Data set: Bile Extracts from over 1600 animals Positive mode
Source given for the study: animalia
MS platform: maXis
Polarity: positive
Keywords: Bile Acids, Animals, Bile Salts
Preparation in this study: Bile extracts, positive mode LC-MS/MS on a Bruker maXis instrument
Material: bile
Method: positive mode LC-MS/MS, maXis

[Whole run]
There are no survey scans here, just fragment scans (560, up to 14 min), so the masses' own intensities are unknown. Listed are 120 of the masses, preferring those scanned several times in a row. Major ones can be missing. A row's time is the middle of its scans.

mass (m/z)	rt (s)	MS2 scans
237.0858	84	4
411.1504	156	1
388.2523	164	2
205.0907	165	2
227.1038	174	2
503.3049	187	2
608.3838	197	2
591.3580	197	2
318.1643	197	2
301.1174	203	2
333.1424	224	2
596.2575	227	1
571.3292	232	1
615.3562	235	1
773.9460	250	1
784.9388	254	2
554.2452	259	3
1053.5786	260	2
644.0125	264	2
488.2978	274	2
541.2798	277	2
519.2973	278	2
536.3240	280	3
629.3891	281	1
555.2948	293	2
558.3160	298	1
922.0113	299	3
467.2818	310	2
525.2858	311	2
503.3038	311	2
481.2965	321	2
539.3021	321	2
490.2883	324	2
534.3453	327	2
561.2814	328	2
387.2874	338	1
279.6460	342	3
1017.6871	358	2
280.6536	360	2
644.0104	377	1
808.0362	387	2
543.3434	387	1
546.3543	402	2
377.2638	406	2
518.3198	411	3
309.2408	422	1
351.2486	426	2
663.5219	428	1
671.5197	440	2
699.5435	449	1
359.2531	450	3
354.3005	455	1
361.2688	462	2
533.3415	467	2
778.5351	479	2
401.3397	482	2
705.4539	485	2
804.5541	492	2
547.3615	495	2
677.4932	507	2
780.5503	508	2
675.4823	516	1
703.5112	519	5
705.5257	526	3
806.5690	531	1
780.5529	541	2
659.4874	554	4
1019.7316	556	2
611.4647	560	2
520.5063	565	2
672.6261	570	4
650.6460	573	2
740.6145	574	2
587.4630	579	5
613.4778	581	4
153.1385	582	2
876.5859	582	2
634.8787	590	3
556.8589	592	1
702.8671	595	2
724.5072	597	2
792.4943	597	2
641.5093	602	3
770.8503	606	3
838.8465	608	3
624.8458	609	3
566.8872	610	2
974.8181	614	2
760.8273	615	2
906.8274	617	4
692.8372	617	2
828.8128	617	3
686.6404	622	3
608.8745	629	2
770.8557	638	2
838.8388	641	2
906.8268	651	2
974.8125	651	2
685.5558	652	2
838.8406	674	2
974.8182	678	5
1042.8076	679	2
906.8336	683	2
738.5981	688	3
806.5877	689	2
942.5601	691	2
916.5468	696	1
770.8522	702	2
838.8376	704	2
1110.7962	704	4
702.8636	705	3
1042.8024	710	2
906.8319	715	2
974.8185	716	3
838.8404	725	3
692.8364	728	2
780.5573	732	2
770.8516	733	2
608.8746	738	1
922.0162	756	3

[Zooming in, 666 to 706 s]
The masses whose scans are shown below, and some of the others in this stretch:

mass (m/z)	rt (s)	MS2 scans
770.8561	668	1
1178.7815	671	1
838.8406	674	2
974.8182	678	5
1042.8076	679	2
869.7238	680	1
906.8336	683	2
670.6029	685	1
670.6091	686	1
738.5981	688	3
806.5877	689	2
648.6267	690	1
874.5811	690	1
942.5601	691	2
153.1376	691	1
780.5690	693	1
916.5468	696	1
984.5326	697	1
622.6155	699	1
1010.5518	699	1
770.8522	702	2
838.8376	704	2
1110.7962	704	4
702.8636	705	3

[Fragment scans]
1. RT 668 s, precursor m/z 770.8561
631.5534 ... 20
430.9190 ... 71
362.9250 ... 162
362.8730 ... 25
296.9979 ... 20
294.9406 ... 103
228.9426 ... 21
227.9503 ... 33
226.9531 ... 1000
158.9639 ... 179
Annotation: Reads as salt cluster ion.

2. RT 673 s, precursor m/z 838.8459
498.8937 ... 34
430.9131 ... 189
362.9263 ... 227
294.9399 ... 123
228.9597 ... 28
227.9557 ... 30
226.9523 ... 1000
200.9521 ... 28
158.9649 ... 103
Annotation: Likely salt cluster ion: C12H8O20F6Na11+.

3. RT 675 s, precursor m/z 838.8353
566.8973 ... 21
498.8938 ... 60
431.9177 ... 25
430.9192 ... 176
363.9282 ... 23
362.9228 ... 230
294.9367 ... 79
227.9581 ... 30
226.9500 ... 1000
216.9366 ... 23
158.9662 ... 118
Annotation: Reads as salt cluster ion.

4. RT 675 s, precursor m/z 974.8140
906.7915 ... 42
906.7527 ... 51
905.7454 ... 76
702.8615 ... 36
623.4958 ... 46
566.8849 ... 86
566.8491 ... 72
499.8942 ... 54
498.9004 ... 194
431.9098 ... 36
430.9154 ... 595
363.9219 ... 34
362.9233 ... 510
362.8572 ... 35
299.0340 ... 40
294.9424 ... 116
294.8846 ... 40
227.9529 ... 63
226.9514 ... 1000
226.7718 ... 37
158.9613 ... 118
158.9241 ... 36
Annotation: Reads as salt cluster ion.

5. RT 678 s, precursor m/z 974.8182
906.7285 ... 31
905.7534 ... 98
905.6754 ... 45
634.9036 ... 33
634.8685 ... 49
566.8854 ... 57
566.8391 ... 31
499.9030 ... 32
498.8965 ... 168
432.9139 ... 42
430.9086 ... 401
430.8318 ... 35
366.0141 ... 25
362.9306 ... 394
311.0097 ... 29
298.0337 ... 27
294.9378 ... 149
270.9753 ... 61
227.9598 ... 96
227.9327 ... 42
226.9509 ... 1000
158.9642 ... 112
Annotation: Reads as salt cluster ion.

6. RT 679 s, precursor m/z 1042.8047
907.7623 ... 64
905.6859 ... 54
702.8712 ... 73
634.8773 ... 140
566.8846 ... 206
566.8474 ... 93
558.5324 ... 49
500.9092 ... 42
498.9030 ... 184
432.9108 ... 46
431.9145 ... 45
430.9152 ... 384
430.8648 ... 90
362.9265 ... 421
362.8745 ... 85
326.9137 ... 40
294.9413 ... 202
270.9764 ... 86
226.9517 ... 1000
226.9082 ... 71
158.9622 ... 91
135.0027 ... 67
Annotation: Reads as salt cluster ion.

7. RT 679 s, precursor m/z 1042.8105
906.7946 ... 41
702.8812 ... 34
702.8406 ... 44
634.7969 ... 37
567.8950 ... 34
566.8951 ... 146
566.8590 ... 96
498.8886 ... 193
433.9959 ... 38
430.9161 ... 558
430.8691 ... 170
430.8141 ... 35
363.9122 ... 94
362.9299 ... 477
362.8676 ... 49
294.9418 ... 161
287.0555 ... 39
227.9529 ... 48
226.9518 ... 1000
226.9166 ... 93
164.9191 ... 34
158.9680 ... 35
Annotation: Likely salt cluster ion: C15H11O26F6Na14+.

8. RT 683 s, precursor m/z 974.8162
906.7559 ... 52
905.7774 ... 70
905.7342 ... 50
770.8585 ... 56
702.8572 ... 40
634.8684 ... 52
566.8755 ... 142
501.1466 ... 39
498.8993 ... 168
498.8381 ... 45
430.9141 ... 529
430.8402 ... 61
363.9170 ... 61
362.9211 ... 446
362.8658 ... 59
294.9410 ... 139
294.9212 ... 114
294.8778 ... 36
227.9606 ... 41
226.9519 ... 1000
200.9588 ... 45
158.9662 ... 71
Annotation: Best ion formula, uncertain: C63H108NO6+. A better scan would help confirm this. Some main peaks are unassigned, so the spectrum may be mixed.

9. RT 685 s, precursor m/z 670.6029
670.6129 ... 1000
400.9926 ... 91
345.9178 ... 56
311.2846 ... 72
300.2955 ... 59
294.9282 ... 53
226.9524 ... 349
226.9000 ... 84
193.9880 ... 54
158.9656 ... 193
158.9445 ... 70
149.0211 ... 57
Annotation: Reads as inorganic or metal-containing ion.

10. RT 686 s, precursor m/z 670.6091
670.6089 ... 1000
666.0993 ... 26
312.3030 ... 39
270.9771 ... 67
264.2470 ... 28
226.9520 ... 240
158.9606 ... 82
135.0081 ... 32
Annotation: The ion is C42H81NNaO3+. This ion alone may not settle the call.

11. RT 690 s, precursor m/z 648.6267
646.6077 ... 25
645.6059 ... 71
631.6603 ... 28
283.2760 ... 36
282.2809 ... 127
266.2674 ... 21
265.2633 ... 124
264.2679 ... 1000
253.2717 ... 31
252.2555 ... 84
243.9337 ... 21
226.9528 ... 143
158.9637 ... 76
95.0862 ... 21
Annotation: C42H82NO3+; most likely C42H81NO3 as [M+H]+. No structure assigned.
Annotated peaks:
  264.2679 = C18H34N+

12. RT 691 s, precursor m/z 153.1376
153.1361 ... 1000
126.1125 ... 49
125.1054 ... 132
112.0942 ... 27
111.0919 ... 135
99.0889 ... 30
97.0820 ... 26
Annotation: Neutral losses: C2H4 to 125.1054. Small ions: 111.0919 C6H11N2+. No formula scored well. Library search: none.

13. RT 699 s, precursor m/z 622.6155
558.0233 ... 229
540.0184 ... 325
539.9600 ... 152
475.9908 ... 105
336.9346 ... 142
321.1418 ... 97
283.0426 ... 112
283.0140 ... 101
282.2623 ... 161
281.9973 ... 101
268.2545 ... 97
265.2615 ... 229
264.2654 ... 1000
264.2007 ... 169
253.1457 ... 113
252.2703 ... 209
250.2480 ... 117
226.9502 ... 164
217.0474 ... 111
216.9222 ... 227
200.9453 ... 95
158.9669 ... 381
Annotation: The ion is C40H80NO3+. A better scan would help confirm this.

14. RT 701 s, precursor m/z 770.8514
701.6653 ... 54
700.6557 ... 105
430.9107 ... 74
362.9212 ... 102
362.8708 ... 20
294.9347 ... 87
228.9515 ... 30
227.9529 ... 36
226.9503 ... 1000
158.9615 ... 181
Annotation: Reads as salt cluster ion. A better scan would help confirm this.

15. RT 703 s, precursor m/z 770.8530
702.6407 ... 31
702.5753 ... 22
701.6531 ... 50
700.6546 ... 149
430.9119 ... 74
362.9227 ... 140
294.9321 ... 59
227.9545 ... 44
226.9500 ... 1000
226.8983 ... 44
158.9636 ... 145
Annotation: Reads as salt cluster ion. A better scan would help confirm this.

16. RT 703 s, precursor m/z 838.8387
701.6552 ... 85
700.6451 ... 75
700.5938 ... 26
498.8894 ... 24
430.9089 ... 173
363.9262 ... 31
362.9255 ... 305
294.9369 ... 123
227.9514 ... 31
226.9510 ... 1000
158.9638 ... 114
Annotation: Reads as salt cluster ion.

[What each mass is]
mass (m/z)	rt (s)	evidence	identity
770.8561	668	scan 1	probably a salt cluster ion
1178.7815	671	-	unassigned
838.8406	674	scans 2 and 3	probably a salt cluster ion
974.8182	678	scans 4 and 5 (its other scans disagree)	probably a salt cluster ion
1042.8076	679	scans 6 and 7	probably a salt cluster ion
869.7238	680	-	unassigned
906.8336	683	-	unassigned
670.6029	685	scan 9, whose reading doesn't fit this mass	unassigned
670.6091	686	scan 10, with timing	probably [M+Na]+ of the molecule that gives 648.6267 (C42H81NO3)
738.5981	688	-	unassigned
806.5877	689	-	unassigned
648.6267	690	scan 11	probably C42H81NO3 [M+H]+
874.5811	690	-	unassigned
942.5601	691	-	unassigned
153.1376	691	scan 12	unassigned
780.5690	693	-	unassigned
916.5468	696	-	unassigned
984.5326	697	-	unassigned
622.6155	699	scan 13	probably C40H80NO3+
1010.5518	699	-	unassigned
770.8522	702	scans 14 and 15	probably a salt cluster ion
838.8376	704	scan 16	probably a salt cluster ion
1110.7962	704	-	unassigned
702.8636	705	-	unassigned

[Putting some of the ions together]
- At 690 s, 2 masses probably come from one molecule, C42H81NO3: 648.6267 [M+H]+ and 670.6091 [M+Na]+.